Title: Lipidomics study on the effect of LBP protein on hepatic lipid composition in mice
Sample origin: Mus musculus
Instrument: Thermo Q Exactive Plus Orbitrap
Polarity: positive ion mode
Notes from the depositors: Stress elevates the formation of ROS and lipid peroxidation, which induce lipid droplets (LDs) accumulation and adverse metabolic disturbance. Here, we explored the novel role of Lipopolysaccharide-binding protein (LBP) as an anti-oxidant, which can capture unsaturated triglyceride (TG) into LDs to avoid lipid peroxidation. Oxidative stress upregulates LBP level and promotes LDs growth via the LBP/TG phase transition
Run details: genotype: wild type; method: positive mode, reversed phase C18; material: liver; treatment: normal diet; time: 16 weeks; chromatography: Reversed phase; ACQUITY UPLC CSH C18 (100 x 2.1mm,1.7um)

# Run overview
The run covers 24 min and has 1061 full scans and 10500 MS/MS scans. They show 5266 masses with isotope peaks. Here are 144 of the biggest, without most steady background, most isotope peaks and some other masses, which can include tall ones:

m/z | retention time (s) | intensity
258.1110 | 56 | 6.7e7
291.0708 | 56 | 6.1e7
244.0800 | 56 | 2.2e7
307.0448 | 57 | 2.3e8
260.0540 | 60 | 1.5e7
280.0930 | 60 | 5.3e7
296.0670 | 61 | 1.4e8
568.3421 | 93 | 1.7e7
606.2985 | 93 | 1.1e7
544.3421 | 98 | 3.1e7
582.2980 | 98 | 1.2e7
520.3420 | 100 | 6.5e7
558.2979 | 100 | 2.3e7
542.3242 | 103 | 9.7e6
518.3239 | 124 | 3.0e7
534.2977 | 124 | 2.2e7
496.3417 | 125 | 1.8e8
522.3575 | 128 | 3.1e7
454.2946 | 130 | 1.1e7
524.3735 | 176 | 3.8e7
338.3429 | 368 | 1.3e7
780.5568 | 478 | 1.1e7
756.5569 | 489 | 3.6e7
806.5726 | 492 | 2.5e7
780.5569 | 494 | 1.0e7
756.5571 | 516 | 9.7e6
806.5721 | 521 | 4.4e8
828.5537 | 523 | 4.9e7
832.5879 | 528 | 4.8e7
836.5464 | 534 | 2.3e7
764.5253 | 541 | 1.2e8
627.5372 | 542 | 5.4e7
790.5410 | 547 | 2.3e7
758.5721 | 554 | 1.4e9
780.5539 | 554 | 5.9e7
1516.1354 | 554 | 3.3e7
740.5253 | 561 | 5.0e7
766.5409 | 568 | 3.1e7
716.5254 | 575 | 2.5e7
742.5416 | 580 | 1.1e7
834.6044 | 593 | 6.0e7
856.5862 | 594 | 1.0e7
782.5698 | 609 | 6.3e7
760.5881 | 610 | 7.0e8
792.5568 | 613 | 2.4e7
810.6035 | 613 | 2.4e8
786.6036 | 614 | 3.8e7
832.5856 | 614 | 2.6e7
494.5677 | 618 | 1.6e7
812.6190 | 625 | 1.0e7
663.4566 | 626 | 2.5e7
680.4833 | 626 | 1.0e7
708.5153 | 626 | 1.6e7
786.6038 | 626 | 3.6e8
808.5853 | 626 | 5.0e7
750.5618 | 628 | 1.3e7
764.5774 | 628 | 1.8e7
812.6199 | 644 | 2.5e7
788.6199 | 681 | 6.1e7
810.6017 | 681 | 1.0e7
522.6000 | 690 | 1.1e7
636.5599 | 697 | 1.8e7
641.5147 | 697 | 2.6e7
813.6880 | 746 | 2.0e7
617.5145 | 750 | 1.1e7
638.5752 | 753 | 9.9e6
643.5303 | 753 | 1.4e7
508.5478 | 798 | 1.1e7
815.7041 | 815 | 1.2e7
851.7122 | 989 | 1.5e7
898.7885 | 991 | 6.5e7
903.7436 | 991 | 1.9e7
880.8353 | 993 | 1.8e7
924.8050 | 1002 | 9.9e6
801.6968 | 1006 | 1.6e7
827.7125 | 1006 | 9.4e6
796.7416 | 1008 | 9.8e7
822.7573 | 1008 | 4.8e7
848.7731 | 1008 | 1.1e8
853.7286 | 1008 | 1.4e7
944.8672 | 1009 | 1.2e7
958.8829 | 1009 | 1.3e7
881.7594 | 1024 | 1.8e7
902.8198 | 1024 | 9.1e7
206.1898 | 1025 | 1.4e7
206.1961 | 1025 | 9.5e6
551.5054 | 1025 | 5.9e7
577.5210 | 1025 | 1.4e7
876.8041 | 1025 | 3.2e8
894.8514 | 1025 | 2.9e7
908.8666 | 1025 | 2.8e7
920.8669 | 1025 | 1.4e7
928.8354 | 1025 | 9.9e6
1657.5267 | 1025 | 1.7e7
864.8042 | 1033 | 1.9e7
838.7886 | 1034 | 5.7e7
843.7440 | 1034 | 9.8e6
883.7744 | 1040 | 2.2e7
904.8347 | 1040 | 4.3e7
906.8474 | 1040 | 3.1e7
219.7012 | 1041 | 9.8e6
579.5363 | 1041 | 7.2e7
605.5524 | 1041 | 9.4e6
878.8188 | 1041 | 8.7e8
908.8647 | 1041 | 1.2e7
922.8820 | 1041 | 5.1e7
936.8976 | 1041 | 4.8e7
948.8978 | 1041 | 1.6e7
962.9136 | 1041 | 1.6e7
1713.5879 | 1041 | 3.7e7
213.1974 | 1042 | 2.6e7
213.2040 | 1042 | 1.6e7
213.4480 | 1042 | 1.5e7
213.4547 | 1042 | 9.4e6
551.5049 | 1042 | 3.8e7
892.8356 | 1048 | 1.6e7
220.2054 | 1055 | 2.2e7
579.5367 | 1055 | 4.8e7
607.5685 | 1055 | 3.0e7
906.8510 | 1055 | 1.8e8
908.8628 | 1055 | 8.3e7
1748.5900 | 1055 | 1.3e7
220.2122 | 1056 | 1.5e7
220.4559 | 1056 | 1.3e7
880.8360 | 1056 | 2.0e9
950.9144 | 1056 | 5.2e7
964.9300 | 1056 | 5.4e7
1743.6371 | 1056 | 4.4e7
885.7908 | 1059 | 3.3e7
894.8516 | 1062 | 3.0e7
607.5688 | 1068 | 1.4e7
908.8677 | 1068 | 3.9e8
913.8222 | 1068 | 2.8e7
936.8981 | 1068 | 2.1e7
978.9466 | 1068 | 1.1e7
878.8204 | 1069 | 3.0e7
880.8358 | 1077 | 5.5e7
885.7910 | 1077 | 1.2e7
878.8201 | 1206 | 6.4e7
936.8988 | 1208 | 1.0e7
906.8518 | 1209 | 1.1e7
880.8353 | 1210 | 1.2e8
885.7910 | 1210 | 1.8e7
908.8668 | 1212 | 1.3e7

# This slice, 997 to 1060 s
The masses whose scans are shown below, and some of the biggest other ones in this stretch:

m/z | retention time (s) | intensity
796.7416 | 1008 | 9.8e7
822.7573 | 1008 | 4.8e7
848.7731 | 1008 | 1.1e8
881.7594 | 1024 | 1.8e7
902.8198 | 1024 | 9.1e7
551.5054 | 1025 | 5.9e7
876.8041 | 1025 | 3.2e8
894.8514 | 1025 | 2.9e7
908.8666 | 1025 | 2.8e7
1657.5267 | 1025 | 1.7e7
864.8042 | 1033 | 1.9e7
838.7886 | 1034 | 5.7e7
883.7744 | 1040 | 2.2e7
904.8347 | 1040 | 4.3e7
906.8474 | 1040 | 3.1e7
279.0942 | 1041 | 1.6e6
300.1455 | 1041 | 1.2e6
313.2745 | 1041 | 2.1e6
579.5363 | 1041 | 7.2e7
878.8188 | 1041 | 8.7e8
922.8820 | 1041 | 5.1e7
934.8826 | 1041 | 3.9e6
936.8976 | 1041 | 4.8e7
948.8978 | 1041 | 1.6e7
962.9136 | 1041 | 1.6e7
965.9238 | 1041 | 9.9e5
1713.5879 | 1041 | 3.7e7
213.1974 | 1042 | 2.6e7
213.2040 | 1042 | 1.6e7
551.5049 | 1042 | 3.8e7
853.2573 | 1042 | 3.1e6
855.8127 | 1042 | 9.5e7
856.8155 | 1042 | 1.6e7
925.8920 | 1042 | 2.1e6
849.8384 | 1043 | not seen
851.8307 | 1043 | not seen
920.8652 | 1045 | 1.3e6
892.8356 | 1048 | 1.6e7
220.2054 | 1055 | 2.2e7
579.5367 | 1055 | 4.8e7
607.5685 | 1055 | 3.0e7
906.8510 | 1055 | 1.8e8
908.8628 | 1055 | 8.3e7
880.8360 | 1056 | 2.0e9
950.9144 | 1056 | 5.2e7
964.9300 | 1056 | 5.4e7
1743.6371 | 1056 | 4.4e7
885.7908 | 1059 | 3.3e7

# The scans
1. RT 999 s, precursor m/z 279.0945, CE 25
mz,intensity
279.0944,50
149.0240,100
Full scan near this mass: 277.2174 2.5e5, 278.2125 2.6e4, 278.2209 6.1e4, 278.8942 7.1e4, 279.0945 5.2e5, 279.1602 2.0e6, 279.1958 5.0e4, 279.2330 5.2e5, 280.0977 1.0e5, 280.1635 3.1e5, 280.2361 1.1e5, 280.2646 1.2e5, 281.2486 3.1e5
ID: Best ion formula, uncertain: C18H16OP+. Much of the strong signal is not assigned to this ion. The spectrum may be mixed.

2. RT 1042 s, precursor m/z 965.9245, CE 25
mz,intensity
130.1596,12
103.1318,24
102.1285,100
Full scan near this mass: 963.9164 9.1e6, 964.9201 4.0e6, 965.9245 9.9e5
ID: Fragments with one fitting formula: 130.1596 C8H20N+, 102.1285 C6H16N+.

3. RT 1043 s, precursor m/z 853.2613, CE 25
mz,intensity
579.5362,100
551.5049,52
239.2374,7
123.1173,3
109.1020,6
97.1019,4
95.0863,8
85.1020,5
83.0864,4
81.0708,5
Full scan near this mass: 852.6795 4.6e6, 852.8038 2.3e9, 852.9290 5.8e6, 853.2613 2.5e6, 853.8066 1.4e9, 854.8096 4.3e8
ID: Fragments with one fitting formula: 109.1020 C8H13+, 95.0863 C7H11+. The spectrum may be mixed.

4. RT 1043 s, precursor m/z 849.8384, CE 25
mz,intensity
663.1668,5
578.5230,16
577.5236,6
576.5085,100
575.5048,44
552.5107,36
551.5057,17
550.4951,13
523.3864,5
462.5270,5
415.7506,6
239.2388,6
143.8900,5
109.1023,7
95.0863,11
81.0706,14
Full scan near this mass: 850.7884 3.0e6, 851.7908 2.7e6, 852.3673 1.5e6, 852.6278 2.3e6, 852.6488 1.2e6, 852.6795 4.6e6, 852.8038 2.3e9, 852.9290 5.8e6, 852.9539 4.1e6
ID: Fragments with one fitting formula: 109.1023 C8H13+, 95.0863 C7H11+, 81.0706 C6H9+.

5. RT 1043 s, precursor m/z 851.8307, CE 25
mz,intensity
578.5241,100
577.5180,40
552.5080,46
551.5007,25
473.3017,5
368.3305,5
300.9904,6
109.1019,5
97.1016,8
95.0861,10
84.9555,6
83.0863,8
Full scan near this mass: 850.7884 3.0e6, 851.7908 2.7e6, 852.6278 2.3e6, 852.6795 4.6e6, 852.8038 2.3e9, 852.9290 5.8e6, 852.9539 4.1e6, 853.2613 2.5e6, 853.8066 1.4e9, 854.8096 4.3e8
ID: Fragments with one fitting formula: 109.1019 C8H13+, 97.1016 C7H13+, 95.0861 C7H11+, 83.0863 C6H11+.

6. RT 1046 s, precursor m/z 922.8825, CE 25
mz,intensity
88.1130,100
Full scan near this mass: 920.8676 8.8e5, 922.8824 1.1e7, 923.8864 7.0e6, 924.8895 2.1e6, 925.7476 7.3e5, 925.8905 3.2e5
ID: The ion is C58H116NO6+. Confidence 0.97. Class: Glycerolipids. This scan alone may not settle the call.

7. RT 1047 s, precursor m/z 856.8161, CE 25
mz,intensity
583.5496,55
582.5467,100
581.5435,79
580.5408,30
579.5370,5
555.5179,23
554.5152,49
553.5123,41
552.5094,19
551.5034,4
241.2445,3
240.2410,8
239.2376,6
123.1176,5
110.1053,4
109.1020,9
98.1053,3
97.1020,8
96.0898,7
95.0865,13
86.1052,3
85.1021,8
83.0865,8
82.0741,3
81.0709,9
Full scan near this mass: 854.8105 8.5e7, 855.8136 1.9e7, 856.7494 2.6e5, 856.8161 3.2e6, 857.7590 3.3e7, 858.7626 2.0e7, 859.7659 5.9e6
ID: Fragments with one fitting formula: 109.1020 C8H13+, 97.1020 C7H13+, 95.0865 C7H11+, 85.1021 C6H13+, 83.0865 C6H11+, 81.0709 C6H9+.

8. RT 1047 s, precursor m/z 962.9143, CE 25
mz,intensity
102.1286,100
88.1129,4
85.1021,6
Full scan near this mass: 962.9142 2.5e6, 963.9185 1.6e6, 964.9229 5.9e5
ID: Best ion formula, uncertain: C61H120NO6+. Confidence 0.85.
Peak assignments: 85.1021: C6H13+

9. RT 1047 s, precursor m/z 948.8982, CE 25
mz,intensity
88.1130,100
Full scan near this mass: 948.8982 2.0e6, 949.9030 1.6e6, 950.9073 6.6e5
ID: Best ion formula, uncertain: C60H118NO6+. Confidence 0.82.

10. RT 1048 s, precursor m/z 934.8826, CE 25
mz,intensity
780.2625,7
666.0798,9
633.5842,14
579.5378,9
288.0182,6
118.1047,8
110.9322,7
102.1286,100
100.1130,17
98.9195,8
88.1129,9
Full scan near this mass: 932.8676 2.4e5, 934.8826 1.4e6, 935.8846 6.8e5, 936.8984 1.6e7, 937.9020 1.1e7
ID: The ion is C59H116NO6+. This scan alone may not settle the call. Confidence 0.98.
Peak assignments: 579.5378: C37H71O4+

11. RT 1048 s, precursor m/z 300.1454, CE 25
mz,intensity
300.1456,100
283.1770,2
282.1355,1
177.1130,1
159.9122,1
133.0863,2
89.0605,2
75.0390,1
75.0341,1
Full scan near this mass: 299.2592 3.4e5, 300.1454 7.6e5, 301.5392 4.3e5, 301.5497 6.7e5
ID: Best ion formula, uncertain: C14H22NO6+. The call may need more than this one scan. Confidence 0.78.
Peak assignments: 89.0605: C4H9O2+; 133.0863: C6H13O3+; 177.1130: C8H17O4+; 282.1355: C14H20NO5+ loss of H2O; 300.1456: C14H22NO6+ precursor

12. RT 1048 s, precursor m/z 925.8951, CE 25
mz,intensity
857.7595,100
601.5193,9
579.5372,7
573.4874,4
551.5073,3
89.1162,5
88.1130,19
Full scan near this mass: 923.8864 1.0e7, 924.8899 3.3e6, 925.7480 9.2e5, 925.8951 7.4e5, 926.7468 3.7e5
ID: The ion is C57H117N2O6+. This ion alone may not settle the call. Much of the strong signal is not assigned to this ion. The spectrum may be mixed.

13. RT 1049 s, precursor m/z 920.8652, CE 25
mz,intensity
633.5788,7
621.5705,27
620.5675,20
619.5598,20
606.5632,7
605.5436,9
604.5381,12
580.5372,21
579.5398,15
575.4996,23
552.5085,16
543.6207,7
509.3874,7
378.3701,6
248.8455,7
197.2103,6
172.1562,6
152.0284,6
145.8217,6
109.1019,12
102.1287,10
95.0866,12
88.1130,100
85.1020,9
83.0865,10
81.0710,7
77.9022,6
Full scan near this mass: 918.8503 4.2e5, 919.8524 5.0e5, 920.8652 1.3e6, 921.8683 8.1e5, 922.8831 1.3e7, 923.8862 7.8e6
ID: The ion is C58H114NO6+. Confidence 0.97. Class: Glycerolipids. This scan alone may not settle the call.
Peak assignments: 81.0710: C6H9+; 83.0865: C6H11+; 85.1020: C6H13+; 95.0866: C7H11+; 109.1019: C8H13+; 579.5398: C37H71O4+; 619.5598: C39H73NO4+•; 620.5675: C39H74NO4+

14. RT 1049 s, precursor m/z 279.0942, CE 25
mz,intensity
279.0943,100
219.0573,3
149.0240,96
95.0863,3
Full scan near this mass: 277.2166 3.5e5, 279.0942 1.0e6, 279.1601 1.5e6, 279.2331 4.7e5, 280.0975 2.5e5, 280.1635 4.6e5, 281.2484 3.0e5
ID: Best ion formula, uncertain: C18H16OP+. The spectrum may be mixed.

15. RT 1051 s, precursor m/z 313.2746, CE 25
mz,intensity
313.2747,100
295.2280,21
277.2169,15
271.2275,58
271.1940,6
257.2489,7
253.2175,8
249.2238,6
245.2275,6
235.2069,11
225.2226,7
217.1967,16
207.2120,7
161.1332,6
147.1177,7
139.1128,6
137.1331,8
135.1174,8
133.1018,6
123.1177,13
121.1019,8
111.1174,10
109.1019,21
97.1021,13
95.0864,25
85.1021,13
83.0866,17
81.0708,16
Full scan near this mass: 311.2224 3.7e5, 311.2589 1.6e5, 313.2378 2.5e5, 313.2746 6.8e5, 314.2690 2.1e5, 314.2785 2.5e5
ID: The ion is C19H37O3+. Confidence 0.99.
Peak assignments: 81.0708: C6H9+; 83.0866: C6H11+; 85.1021: C6H13+; 95.0864: C7H11+; 97.1021: C7H13+; 109.1019: C8H13+; 111.1174: C8H15+; 121.1019: C9H13+; 123.1177: C9H15+; 133.1018: C10H13+; 135.1174: C10H15+; 137.1331: C10H17+; 139.1128: C9H15O+; 147.1177: C11H15+; 161.1332: C12H17+; 207.2120: C15H27+; 217.1967: C16H25+; 225.2226: C15H29O+ loss of C4H8O2; 235.2069: C16H27O+; 245.2275: C18H29+; 249.2238: C17H29O+; 253.2175: C16H29O2+ loss of C3H8O; 257.2489: C16H33O2+ loss of C3H4O; 313.2747: C19H37O3+ precursor

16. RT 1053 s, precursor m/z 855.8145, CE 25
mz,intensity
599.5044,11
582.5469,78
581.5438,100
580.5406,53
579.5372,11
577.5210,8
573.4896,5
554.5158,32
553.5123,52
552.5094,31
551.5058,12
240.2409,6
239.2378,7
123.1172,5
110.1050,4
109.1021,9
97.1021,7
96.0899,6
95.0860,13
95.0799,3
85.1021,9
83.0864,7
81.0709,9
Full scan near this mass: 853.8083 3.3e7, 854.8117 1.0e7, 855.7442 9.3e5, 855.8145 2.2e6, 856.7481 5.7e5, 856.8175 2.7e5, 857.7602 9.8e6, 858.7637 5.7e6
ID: Fragments with one fitting formula: 123.1172 C9H15+, 109.1021 C8H13+, 97.1021 C7H13+, 95.0860 C7H11+, 85.1021 C6H13+, 83.0864 C6H11+, 81.0709 C6H9+.

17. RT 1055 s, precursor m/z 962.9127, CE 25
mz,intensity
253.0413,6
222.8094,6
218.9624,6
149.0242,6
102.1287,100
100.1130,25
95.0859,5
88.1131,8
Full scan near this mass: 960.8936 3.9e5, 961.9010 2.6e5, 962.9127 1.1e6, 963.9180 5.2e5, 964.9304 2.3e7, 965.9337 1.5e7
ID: Best ion formula, uncertain: C61H120NO6+. This scan alone may not settle the call. Confidence 0.75.
Peak assignments: 95.0859: C7H11+; 149.0242: C8H5O3+

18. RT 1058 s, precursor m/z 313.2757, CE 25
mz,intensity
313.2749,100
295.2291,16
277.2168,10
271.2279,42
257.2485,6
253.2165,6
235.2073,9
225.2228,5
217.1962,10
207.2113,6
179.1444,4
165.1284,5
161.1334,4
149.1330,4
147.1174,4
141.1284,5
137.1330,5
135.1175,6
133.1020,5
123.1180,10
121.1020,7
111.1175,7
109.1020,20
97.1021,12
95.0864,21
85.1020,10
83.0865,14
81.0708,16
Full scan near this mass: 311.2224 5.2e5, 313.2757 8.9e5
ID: The ion is C19H37O3+. May be an in-source fragment. Confidence 0.99.
Peak assignments: 81.0708: C6H9+; 83.0865: C6H11+; 85.1020: C6H13+; 95.0864: C7H11+; 97.1021: C7H13+; 109.1020: C8H13+; 111.1175: C8H15+; 121.1020: C9H13+; 123.1180: C9H15+; 133.1020: C10H13+; 135.1175: C10H15+; 137.1330: C10H17+; 141.1284: C9H17O+; 147.1174: C11H15+; 149.1330: C11H17+; 161.1334: C12H17+; 165.1284: C11H17O+; 217.1962: C16H25+; 225.2228: C15H29O+ loss of C4H8O2; 235.2073: C16H27O+; 313.2749: C19H37O3+ precursor

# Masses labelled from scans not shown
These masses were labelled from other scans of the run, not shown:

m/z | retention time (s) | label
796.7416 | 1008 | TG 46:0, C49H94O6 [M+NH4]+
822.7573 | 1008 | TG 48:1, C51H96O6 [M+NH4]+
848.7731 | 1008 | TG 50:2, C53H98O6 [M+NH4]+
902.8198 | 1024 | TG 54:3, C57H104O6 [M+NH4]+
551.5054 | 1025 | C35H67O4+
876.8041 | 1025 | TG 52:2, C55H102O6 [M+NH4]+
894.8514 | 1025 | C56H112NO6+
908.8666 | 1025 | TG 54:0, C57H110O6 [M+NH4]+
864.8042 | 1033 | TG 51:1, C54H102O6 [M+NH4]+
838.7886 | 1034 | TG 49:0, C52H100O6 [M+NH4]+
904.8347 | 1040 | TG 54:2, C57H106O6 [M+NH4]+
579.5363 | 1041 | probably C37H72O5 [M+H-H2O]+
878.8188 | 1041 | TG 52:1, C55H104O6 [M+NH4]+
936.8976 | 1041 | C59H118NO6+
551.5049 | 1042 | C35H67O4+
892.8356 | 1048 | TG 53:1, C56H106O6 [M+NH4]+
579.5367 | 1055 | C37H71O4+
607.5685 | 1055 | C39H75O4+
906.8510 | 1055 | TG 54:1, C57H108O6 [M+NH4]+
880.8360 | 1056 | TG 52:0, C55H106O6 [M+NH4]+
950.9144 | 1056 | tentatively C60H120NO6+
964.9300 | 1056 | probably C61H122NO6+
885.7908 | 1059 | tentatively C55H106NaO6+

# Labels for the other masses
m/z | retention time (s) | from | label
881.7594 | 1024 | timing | probably [M+Na]+ of the molecule that gives 876.8041 (TG 52:2)
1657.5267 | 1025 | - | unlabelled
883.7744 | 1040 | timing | probably [M+Na]+ of the molecule that gives 878.8188 (TG 52:1)
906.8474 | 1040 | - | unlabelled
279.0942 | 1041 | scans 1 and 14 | tentatively C18H16OP+ (the spectrum may be mixed)
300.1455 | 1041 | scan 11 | tentatively C14H22NO6+
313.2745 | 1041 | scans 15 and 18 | C19H37O3+
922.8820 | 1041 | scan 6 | probably C58H116NO6+
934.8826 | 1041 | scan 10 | probably C59H116NO6+
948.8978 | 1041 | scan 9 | tentatively C60H118NO6+
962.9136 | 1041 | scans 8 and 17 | tentatively C61H120NO6+
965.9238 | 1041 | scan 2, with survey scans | probably an isotope peak of 962.9136
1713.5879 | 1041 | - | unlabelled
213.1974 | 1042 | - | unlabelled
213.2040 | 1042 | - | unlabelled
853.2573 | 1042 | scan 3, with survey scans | probably an isotope peak of 852.9286
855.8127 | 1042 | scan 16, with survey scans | probably an isotope peak of 852.8039
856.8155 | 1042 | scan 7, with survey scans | probably an isotope peak of 852.8039
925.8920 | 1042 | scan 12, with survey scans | probably an isotope peak of 922.8820, and not the ion that its scan alone suggests
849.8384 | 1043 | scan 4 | unlabelled
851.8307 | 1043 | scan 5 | unlabelled
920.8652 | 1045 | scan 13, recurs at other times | probably C58H114NO6+ (perhaps background, or a peak's tail)
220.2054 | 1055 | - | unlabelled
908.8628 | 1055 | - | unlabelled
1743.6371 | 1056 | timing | probably [2M+NH4]+ of the molecule that gives 880.8360 (TG 52:0)

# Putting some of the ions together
- At 1025 s, 2 masses probably come from one molecule, TG 52:2 (C55H102O6): 876.8041 [M+NH4]+ and 881.7594 [M+Na]+.
- At 1041 s, 2 masses probably come from one molecule, TG 52:1 (C55H104O6): 878.8188 [M+NH4]+ and 883.7744 [M+Na]+.
- At 1056 s, 2 masses probably come from one molecule, TG 52:0 (C55H106O6): 880.8360 [M+NH4]+ and 1743.6371 [2M+NH4]+.